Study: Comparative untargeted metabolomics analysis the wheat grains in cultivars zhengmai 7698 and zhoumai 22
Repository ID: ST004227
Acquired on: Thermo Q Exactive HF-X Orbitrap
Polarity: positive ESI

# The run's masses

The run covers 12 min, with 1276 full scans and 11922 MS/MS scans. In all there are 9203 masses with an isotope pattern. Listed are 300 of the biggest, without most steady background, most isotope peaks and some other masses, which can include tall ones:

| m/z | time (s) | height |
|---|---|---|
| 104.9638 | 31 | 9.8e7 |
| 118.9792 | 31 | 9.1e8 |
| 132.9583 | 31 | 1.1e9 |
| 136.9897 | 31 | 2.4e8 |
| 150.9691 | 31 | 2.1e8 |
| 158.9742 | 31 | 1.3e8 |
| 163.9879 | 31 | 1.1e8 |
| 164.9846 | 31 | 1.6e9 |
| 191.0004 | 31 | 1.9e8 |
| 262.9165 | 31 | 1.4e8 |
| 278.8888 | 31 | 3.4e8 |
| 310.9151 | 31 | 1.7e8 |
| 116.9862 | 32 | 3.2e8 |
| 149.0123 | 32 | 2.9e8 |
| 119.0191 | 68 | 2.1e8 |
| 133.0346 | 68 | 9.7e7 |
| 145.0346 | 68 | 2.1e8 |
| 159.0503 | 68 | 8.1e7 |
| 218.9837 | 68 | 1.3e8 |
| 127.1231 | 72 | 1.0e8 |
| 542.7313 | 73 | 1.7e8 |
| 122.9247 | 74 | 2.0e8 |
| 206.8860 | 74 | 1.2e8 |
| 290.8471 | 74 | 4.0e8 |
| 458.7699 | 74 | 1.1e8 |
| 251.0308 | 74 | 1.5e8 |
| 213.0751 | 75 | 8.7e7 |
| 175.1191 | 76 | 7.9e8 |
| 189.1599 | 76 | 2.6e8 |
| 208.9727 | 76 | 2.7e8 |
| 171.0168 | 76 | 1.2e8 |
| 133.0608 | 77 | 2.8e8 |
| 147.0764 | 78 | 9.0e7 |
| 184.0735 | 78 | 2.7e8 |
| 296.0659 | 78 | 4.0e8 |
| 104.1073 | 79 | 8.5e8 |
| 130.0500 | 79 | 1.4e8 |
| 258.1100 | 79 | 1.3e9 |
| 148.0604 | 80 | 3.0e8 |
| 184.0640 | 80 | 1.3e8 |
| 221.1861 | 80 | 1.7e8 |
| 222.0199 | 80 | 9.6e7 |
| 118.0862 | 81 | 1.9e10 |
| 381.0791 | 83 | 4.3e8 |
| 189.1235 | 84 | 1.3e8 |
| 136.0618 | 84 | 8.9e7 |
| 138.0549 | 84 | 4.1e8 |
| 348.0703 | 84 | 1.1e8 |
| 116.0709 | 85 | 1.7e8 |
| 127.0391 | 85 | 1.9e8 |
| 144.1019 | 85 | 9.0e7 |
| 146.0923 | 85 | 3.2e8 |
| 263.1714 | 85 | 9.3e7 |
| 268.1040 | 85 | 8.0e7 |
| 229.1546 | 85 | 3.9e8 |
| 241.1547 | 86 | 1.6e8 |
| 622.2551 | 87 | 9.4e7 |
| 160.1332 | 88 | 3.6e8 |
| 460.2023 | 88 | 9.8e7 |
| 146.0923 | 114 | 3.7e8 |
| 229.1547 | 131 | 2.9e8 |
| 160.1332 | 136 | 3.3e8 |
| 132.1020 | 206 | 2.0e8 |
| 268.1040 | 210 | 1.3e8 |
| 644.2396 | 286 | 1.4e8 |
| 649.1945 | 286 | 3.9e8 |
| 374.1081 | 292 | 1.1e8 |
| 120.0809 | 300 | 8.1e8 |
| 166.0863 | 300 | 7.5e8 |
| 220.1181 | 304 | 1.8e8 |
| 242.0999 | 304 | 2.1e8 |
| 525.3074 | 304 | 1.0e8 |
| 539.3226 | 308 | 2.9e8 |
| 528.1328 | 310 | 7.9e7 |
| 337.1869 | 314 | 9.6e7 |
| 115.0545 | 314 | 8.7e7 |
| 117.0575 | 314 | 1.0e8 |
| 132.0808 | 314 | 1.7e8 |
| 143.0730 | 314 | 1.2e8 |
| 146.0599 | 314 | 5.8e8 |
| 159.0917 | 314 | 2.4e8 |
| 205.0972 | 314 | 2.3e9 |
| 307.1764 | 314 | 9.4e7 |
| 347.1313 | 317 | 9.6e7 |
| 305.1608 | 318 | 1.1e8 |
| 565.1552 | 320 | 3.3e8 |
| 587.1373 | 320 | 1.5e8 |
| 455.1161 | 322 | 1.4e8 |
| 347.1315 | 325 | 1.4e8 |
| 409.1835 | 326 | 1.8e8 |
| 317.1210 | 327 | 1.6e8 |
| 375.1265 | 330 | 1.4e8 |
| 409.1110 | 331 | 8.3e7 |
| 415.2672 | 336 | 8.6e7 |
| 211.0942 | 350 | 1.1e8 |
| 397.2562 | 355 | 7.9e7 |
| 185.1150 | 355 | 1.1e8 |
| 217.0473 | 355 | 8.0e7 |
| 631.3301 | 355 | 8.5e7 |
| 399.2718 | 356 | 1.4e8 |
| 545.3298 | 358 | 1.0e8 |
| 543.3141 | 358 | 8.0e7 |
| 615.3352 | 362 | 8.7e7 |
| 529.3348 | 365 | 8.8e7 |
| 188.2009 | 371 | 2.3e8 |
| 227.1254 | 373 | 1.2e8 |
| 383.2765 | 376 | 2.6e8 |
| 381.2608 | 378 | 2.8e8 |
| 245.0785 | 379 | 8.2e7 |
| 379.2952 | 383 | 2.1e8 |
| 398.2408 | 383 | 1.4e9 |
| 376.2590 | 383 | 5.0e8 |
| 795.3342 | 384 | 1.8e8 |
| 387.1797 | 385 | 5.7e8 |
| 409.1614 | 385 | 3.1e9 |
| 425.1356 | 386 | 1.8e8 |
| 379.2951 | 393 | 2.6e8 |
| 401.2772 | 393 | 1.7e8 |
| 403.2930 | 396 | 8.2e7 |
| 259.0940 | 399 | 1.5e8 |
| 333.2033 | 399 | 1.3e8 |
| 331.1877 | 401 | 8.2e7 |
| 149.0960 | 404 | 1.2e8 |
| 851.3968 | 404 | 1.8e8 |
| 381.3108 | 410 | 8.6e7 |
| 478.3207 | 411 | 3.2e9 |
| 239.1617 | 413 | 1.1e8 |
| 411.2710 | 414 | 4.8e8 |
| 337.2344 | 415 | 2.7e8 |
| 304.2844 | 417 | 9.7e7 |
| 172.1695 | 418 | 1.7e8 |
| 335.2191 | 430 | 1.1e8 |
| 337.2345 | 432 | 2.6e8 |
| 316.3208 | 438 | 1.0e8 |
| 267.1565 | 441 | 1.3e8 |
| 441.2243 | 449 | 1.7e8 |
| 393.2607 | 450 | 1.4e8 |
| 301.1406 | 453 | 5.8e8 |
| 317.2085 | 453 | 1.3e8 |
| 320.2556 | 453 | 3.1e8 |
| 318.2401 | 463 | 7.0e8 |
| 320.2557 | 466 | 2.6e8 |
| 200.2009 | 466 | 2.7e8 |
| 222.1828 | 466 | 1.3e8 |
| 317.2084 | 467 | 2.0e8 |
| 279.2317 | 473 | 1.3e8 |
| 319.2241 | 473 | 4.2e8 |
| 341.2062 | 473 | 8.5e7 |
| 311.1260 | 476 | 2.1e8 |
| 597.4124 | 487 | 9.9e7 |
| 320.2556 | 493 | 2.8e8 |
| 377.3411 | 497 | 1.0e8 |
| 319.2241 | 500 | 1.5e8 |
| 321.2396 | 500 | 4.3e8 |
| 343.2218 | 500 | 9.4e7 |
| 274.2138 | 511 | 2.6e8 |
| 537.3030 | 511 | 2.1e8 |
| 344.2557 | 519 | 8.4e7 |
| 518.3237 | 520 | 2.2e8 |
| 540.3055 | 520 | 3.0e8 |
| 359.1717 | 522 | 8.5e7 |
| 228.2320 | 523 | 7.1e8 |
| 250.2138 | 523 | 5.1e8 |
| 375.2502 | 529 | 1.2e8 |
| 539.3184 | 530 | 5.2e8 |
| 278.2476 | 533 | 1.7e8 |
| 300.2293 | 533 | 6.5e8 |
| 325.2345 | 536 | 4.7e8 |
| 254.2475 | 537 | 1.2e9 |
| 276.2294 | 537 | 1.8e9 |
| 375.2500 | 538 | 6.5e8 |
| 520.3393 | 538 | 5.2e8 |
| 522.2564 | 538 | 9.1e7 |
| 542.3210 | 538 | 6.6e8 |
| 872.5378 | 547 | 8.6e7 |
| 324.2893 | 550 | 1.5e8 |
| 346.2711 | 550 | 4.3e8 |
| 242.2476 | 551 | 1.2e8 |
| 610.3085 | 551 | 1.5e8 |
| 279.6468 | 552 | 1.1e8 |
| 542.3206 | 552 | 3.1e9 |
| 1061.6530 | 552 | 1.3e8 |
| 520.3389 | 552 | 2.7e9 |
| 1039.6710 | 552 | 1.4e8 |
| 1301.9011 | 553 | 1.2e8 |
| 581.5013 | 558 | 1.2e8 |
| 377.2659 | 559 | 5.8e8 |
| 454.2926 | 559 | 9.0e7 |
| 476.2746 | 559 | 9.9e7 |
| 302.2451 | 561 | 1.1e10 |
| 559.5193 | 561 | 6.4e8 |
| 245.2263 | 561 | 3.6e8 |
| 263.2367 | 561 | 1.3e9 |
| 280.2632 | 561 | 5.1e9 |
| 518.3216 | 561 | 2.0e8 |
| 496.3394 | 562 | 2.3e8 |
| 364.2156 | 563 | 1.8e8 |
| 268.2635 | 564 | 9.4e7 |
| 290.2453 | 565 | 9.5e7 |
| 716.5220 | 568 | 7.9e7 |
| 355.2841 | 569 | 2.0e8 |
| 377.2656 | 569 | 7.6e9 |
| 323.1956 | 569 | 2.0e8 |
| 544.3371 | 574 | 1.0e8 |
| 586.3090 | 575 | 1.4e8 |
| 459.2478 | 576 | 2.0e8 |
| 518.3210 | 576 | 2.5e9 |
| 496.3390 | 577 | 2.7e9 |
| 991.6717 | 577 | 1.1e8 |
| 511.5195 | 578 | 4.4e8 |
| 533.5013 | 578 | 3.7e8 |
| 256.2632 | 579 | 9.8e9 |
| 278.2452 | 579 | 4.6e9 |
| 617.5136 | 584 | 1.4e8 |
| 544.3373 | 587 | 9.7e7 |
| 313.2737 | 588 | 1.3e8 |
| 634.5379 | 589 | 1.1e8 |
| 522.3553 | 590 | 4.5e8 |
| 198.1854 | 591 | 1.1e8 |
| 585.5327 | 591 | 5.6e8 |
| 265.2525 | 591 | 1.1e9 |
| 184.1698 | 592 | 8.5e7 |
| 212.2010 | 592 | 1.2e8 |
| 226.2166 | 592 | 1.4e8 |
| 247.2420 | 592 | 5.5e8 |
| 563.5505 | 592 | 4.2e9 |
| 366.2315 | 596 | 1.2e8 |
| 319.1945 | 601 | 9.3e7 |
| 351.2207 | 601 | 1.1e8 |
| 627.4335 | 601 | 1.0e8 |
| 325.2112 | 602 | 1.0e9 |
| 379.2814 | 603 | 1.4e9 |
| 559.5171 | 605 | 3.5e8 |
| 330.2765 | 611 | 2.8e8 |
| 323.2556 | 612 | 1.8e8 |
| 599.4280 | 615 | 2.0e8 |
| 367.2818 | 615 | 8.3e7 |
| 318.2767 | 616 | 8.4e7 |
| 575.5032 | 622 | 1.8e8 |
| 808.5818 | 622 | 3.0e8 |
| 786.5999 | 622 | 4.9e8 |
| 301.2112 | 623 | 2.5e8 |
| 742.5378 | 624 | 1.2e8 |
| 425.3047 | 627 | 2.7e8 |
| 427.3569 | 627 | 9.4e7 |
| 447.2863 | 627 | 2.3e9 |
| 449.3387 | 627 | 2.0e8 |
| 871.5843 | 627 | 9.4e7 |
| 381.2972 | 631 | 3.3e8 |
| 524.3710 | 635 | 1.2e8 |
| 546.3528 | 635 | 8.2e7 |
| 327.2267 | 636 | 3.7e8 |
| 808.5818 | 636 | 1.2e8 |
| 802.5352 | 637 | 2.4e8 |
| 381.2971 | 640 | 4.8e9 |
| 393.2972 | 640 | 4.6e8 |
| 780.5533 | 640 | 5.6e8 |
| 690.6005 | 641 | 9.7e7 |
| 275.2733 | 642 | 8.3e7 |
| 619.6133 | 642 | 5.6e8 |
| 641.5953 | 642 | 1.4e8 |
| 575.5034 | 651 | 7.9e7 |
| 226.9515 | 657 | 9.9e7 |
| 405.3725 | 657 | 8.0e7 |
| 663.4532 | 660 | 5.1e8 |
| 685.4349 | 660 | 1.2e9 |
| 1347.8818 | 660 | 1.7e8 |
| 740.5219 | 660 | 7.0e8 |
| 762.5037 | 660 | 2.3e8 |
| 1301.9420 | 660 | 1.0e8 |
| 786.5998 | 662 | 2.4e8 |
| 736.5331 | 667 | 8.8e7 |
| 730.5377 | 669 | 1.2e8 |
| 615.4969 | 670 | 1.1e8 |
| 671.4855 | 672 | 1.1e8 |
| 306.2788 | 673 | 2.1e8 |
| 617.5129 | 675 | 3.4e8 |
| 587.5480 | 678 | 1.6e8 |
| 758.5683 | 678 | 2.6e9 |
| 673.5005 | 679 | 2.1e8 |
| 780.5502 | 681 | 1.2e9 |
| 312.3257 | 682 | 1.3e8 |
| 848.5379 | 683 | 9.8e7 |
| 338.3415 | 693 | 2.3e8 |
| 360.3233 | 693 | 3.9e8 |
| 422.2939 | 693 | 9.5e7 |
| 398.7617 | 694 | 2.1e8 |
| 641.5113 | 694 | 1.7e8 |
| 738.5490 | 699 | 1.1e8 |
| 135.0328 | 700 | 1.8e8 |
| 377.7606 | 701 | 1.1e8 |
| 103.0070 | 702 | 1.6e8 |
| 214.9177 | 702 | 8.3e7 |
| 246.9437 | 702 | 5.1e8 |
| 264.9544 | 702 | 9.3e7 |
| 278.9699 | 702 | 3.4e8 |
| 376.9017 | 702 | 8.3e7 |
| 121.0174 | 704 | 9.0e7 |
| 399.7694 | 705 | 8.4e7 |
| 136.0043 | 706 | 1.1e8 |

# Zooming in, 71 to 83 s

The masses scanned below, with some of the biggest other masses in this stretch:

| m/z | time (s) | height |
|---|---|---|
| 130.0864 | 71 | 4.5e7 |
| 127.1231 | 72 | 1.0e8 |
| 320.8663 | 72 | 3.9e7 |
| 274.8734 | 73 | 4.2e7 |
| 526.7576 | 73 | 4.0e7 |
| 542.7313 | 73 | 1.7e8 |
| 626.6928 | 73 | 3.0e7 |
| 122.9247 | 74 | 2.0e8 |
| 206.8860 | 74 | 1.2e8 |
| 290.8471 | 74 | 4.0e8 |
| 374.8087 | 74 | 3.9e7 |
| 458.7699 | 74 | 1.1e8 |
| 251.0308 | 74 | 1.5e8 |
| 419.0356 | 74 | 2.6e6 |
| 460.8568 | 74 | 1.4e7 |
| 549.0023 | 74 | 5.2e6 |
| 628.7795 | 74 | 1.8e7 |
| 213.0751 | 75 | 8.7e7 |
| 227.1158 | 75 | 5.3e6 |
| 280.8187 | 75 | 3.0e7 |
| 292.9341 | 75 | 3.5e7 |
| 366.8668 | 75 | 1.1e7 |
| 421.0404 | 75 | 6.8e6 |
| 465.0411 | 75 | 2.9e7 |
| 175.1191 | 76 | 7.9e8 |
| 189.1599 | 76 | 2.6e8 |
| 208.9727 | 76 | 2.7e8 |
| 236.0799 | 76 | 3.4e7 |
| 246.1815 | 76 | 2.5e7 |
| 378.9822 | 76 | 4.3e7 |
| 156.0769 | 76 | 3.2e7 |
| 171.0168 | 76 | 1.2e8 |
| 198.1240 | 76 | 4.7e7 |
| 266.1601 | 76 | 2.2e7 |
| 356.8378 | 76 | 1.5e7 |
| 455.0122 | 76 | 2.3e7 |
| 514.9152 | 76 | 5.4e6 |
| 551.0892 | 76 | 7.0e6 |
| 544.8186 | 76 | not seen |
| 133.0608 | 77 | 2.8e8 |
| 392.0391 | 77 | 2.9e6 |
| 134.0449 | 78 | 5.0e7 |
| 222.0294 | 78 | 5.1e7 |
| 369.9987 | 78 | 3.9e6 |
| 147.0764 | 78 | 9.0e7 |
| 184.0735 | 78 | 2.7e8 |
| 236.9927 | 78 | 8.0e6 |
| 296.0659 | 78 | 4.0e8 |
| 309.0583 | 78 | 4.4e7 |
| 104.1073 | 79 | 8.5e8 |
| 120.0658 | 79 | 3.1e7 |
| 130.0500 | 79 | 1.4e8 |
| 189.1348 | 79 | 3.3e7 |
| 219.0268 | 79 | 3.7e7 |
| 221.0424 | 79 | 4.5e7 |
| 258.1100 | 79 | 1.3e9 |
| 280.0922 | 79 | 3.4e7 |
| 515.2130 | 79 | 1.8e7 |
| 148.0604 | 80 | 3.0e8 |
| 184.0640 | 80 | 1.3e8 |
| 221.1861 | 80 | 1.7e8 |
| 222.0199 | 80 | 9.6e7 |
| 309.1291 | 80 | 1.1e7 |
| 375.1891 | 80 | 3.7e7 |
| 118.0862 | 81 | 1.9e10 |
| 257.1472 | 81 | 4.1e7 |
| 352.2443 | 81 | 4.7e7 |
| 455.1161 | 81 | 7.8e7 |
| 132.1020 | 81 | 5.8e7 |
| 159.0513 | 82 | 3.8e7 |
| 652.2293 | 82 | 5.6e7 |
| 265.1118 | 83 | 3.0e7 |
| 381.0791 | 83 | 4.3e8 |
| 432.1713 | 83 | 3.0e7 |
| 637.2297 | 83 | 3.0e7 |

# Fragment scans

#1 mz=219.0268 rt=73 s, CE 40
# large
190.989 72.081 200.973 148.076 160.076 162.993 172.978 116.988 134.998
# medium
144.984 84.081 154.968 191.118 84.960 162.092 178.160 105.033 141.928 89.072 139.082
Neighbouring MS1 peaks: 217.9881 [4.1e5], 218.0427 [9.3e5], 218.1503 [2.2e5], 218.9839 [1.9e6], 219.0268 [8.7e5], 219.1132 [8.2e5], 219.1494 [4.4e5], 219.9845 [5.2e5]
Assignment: No formula scored well. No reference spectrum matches. The spectrum may be mixed.

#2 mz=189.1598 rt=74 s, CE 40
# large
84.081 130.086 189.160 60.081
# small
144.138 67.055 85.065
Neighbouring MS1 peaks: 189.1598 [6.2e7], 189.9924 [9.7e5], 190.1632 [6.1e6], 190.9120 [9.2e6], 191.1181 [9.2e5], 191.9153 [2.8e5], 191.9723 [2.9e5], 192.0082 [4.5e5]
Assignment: The ion is C9H21N2O2+. Class: Carboxylic acids and derivatives.
Fragment ions:
189.160 C9H21N2O2+ precursor
144.138 C8H18NO+
130.086 C6H12NO2+
84.081 C5H10N+
60.081 C3H10N+

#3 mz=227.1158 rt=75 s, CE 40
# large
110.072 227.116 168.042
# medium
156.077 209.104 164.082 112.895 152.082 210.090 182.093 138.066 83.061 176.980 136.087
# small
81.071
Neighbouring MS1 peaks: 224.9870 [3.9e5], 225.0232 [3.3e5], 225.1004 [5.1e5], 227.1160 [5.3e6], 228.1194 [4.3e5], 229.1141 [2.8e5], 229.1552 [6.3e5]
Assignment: The ion is C9H20KN2O2+. Another ion of the same compound would help confirm this.

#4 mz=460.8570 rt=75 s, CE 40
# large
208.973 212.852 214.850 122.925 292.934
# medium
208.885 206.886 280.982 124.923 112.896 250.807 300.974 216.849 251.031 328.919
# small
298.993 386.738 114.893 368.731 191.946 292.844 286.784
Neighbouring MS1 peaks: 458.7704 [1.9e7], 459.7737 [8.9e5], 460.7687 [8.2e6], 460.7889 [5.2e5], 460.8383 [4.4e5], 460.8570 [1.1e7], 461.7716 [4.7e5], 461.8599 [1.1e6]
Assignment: Likely inorganic or metal-containing ion.

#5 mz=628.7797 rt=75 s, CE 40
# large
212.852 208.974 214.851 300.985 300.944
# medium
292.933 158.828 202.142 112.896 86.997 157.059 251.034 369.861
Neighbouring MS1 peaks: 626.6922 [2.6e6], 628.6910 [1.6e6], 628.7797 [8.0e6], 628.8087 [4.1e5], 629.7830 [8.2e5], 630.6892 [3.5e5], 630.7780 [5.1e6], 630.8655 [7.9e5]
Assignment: Likely inorganic or metal-containing ion.

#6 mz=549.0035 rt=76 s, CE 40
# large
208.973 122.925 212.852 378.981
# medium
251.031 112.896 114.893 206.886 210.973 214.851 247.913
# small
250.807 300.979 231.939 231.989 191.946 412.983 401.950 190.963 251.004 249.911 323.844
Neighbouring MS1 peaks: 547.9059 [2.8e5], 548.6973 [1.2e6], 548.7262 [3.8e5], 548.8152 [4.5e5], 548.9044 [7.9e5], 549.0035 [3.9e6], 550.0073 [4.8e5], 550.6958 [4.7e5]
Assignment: Likely inorganic or metal-containing ion.

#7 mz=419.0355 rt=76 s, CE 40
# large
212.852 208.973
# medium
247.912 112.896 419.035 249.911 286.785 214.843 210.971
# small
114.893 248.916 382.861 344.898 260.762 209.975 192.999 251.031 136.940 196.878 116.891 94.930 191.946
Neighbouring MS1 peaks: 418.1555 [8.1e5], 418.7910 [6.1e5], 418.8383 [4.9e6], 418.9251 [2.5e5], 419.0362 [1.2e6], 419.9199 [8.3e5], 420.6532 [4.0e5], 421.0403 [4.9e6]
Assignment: Likely inorganic or metal-containing ion. The spectrum may be mixed.

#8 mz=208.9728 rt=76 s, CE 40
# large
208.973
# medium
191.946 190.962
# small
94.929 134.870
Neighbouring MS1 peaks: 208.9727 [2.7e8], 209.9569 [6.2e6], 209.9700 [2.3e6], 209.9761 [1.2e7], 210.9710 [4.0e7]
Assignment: Likely inorganic or metal-containing ion.

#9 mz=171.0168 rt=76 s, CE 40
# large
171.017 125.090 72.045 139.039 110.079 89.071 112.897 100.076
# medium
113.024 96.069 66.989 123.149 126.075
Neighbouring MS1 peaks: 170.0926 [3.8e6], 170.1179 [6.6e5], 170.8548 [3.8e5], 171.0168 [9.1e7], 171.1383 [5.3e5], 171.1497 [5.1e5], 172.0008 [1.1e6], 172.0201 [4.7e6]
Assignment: The ion is C4H8KN2O3+. Another ion of the same compound would help confirm this.

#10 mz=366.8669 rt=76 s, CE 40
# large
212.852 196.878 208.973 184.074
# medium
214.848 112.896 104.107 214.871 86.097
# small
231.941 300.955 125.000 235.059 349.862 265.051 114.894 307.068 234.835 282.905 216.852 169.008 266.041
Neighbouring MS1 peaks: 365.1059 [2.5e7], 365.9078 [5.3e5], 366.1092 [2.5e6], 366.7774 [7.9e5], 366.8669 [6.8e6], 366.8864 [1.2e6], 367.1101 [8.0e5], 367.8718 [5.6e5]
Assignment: Small ions: 104.107 C5H14NO+, 86.097 C5H12N+. No formula scored well. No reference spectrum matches.

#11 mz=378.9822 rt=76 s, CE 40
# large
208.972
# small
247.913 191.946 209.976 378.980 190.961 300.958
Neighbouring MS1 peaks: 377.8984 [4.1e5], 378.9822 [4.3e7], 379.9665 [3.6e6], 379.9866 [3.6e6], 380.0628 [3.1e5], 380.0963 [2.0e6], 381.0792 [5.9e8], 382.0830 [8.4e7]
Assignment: Likely inorganic or metal-containing ion.

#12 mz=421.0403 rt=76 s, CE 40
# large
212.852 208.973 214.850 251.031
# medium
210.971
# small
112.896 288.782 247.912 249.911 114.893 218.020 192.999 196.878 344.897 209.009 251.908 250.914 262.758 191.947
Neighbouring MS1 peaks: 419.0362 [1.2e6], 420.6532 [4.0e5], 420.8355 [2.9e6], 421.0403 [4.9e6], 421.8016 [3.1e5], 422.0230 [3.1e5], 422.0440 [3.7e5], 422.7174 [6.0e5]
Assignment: Likely inorganic or metal-containing ion.

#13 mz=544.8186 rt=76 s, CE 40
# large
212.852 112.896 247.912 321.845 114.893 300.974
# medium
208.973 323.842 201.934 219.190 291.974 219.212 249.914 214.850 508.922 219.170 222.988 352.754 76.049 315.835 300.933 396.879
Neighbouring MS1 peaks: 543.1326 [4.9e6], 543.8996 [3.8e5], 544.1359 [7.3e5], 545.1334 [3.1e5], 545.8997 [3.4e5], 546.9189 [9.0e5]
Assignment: Likely inorganic or metal-containing ion.

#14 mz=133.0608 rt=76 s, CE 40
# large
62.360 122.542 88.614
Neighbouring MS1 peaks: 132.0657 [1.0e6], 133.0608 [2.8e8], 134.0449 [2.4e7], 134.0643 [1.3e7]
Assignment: The ion is C4H9N2O3+. This scan alone may not settle the call. Some main peaks are unassigned, so the spectrum may be mixed.

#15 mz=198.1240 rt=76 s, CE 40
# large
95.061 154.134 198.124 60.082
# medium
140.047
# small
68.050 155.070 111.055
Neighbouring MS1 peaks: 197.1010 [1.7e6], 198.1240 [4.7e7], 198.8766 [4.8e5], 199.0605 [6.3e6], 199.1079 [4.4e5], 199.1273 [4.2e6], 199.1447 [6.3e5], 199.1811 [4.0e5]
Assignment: [M+H]+ of C9H15N3O2, probably Hercynine, C[N+](C)(C)C(Cc1cnc[nH]1)C(=O)[O-]. Class: Carboxylic acids and derivatives.
Structure candidates for C9H15N3O2 [M+H]+, most likely first:
Hercynine, C[N+](C)(C)C(Cc1cnc[nH]1)C(=O)[O-] 0.71
not listed 0.29
Fragment ions:
198.124 C9H16N3O2+ precursor
154.134 C8H16N3+
140.047 C5H6N3O2+
95.061 C5H7N2+
68.050 C4H6N+
60.082 C3H10N+ protonated trimethylamine

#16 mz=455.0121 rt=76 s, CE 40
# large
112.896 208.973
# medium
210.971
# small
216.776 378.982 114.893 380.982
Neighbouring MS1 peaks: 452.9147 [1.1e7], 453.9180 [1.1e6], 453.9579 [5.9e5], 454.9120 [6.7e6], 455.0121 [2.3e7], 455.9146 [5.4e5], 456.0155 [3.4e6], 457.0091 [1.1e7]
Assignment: Likely inorganic or metal-containing ion.

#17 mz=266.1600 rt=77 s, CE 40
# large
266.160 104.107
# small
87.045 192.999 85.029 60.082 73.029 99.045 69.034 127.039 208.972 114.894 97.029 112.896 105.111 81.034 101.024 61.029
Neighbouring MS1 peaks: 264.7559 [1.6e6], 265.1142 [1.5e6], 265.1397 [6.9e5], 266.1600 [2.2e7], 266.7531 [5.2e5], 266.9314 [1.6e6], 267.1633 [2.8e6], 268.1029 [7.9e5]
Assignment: The ion is C11H24NO6+. Class: Organooxygen compounds.
Fragment ions:
266.160 C11H24NO6+ precursor
104.107 C5H14NO+
99.045 C5H7O2+
87.045 C4H7O2+
85.029 C4H5O2+
73.029 C3H5O2+
69.034 C4H5O+
60.082 C3H10N+

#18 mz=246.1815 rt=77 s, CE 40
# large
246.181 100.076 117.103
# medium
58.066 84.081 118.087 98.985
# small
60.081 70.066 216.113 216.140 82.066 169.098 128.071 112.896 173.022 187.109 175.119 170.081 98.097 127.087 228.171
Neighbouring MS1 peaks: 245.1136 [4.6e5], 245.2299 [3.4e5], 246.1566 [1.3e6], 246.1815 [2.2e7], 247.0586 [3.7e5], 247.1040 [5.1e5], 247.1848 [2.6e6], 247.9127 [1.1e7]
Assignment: The ion is C11H24N3O3+. Class: Carboxylic acids and derivatives.
Structure candidates for C11H24N3O3 [M]+, most likely first:
C[N+](C)(C)CC(=O)NCCCCC(N)C(=O)O 0.22
C[N+](C)(C)CC(=O)NC(CCCCN)C(=O)O (in silico) 0.12
not listed 0.66
Fragment ions:
246.181 C11H24N3O3+ precursor
118.087 C5H12NO2+
117.103 C5H13N2O+
100.076 C5H10NO+
84.081 C5H10N+
70.066 C4H8N+
60.081 C3H10N+
58.066 C3H8N+

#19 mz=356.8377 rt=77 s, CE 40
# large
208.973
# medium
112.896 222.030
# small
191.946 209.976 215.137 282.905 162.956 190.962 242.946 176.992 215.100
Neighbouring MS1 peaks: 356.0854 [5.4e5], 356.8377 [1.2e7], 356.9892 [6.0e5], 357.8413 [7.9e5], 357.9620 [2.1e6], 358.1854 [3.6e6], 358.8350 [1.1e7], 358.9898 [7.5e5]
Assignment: Likely inorganic or metal-containing ion.

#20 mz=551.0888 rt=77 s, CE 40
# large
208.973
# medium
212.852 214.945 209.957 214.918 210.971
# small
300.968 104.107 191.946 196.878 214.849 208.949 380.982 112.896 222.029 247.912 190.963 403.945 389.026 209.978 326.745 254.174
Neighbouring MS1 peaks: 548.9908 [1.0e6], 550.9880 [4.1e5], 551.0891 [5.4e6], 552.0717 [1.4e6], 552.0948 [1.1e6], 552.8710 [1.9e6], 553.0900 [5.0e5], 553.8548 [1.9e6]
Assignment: Likely inorganic or metal-containing ion.

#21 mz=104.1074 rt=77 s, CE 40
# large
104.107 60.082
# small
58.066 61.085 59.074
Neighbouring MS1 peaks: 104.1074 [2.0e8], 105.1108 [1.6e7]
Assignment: The ion is C5H14NO+. Class: Organonitrogen compounds. Possibly formed in the source.
Fragment ions:
104.107 C5H14NO+ precursor
60.082 C3H10N+
58.066 C3H8N+

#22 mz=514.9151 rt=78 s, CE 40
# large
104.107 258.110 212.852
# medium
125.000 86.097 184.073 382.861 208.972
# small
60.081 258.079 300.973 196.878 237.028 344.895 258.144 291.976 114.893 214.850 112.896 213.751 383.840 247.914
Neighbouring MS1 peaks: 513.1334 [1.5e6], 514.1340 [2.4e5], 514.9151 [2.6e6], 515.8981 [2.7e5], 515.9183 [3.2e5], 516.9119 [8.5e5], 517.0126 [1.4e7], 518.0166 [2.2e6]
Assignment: Small ions: 104.107 C5H14NO+, 86.097 C5H12N+. No formula scored well. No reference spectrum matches.

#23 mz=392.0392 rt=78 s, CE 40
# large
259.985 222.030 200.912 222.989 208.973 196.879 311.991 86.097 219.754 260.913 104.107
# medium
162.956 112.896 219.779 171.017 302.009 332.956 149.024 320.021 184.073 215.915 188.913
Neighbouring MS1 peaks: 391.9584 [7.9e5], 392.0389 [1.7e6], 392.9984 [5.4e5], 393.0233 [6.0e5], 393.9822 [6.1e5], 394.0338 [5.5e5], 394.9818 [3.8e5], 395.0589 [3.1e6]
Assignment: Small ions: 104.107 C5H14NO+, 86.097 C5H12N+. No formula scored well. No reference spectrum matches.

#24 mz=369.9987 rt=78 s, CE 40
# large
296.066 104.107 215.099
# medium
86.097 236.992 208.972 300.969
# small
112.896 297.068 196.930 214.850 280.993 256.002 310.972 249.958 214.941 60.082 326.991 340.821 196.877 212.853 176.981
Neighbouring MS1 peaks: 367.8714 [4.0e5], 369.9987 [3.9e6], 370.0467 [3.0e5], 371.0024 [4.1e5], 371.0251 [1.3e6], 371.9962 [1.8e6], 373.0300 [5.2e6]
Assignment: Small ions: 104.107 C5H14NO+, 86.097 C5H12N+. No formula scored well. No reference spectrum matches.

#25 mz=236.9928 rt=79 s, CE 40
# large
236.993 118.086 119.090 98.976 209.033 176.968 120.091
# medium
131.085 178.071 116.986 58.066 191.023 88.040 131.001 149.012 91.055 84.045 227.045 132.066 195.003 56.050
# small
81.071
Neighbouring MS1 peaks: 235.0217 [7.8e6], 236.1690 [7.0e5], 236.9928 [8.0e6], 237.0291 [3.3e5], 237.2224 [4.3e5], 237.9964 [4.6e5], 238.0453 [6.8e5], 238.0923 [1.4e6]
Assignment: Small ions: 88.040 C3H6NO2+, 84.045 C4H6NO+, 56.050 C3H6N+. No formula scored well. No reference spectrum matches.

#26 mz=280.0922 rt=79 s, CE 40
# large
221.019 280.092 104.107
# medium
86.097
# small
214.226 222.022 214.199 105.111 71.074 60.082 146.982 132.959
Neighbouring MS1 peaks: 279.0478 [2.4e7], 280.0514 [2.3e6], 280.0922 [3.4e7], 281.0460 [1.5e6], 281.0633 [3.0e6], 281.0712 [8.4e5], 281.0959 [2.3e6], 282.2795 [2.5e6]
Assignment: [M+Na]+ of C8H20NO6P: Glycero-3-phosphocholine, C[N+](C)(C)CCOP(=O)([O-])OCC(O)CO.
Structure candidates for C8H20NO6P [M+Na]+, most likely first:
Glycero-3-phosphocholine, C[N+](C)(C)CCOP(=O)([O-])OCC(O)CO 0.98
not listed 0.02
Fragment ions:
280.092 C8H20NNaO6P+ precursor
221.019 C5H11NaO6P+ from *CCOP(=O)([O-])OCC(O)CO
104.107 C5H14NO+ choline
86.097 C5H12N+

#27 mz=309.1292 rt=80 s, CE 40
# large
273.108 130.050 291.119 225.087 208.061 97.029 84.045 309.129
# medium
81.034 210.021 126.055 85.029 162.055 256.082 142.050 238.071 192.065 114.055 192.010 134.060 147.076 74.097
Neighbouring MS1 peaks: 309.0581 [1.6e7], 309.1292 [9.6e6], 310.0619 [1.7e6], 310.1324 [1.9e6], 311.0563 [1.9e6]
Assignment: Ion C11H21N2O8+, likely [M+H]+ of C11H20N2O8; structure open. Class: Carboxylic acids and derivatives.
Structure candidates for C11H20N2O8 [M+H]+, most likely first:
NC(=O)CCC(NCC(=O)C(O)C(O)C(O)CO)C(=O)O 0.45
NC(=O)CCC(NC(C=O)C(O)C(O)C(O)CO)C(=O)O (in silico) 0.03
not listed 0.52
Fragment ions:
309.129 C11H21N2O8+ precursor
291.119 C11H19N2O7+
273.108 C11H17N2O6+
256.082 C11H14NO6+
238.071 C11H12NO5+
225.087 C10H13N2O4+
208.061 C10H10NO4+
192.065 C10H10NO3+
162.055 C9H8NO2+
147.076 C5H11N2O3+
142.050 C6H8NO3+
134.060 C8H8NO+
130.050 C5H8NO3+
126.055 C6H8NO2+
114.055 C5H8NO2+
97.029 C5H5O2+
85.029 C4H5O2+
84.045 C4H6NO+
81.034 C5H5O+
74.097 C4H12N+

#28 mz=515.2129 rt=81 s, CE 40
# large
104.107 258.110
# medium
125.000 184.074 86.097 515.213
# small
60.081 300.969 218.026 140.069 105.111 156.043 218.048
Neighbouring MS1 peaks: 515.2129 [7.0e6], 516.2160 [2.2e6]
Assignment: Comes out with scan 26, and together they fit one molecule, C8H20NO6P, as [M+Na]+ there and [2M+H]+ here. So this ion is probably C16H41N2O12P2+.
Fragment ions:
515.213 C16H41N2O12P2+ precursor
258.110 C8H21NO6P+
184.074 C5H15NO4P+
125.000 C2H6O4P+
104.107 C5H14NO+
86.097 C5H12N+

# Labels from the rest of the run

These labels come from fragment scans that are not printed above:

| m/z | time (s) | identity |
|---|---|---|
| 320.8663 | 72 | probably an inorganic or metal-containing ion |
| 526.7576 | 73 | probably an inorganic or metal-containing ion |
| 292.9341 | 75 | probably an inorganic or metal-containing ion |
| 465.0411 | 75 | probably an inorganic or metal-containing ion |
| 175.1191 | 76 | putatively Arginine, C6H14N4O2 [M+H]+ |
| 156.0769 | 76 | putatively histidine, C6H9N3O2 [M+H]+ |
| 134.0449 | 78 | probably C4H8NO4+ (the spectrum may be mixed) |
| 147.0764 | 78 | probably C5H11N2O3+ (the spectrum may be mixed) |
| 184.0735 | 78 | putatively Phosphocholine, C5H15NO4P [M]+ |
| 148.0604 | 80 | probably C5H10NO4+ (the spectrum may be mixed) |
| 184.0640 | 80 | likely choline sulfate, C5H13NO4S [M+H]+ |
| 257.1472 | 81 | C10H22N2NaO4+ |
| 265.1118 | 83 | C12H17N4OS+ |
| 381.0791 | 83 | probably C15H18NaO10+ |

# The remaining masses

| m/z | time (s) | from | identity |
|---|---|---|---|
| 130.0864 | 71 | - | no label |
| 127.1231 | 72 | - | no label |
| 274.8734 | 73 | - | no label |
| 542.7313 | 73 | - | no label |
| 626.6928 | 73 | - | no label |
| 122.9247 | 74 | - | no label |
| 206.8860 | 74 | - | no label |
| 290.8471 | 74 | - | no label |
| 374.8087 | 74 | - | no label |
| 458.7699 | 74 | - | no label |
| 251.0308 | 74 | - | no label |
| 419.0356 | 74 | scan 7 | probably an inorganic or metal-containing ion |
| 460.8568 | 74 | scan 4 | probably an inorganic or metal-containing ion |
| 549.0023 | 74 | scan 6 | probably an inorganic or metal-containing ion |
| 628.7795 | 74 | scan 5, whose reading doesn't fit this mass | no label |
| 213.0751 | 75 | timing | probably [M+K]+ of the molecule that gives 175.1191 (putatively Arginine) |
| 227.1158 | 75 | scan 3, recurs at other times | probably C9H20KN2O2+ (perhaps background, or a peak's tail) |
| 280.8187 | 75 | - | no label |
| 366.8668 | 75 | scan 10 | no label |
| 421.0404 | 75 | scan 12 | probably an inorganic or metal-containing ion |
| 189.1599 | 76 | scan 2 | C9H21N2O2+ |
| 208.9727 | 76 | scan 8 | probably an inorganic or metal-containing ion |
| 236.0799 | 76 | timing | probably [M+K]+ of the molecule that gives 198.1240 (likely Hercynine) |
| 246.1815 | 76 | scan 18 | C11H24N3O3+ |
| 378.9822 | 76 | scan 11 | probably an inorganic or metal-containing ion |
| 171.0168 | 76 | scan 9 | probably C4H8KN2O3+ |
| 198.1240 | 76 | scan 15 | likely Hercynine, C9H15N3O2 [M+H]+ |
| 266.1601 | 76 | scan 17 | C11H24NO6+ |
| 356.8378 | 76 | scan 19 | probably an inorganic or metal-containing ion |
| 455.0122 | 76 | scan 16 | probably an inorganic or metal-containing ion |
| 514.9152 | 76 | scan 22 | no label |
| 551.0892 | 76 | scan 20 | probably an inorganic or metal-containing ion |
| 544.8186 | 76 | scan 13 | probably an inorganic or metal-containing ion (not in the survey scan, so doubtful) |
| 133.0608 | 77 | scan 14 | probably C4H9N2O3+ (the spectrum may be mixed) |
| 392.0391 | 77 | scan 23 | no label |
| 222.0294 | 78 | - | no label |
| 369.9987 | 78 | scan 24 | no label |
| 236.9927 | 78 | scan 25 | no label |
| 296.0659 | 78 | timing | probably [M+K]+ of the molecule that gives 280.0922 (Glycero-3-phosphocholine) |
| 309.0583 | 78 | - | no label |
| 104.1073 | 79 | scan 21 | C5H14NO+ |
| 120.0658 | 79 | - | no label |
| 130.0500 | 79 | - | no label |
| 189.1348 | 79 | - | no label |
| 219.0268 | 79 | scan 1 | no label |
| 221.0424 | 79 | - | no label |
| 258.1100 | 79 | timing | probably [M+H]+ of the molecule that gives 280.0922 (Glycero-3-phosphocholine) |
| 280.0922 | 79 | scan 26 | Glycero-3-phosphocholine, C8H20NO6P [M+Na]+ |
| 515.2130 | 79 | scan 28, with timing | probably [2M+H]+ of the molecule that gives 280.0922 (Glycero-3-phosphocholine) |
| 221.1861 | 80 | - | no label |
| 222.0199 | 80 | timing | probably [M+K]+ of the molecule that gives 184.0640 (likely choline sulfate) |
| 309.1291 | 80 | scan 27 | probably C11H20N2O8 [M+H]+ |
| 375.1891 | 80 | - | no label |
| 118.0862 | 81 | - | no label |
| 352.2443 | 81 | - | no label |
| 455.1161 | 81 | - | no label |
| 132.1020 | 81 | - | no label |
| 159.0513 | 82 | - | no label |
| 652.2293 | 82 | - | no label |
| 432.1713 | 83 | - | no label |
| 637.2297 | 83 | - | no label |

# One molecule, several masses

- At 76 s, 2 masses probably come from one molecule, putatively Arginine (C6H14N4O2): 175.1191 [M+H]+ and 213.0751 [M+K]+.
- At 76 s, 2 masses probably come from one molecule, likely Hercynine (C9H15N3O2): 198.1240 [M+H]+ and 236.0799 [M+K]+.
- At 79 s, 4 masses probably come from one molecule, Glycero-3-phosphocholine (C8H20NO6P): 280.0922 [M+Na]+, 258.1100 [M+H]+, 296.0659 [M+K]+ and 515.2130 [2M+H]+.
- At 80 s, 2 masses probably come from one molecule, likely choline sulfate (C5H13NO4S): 184.0640 [M+H]+ and 222.0199 [M+K]+.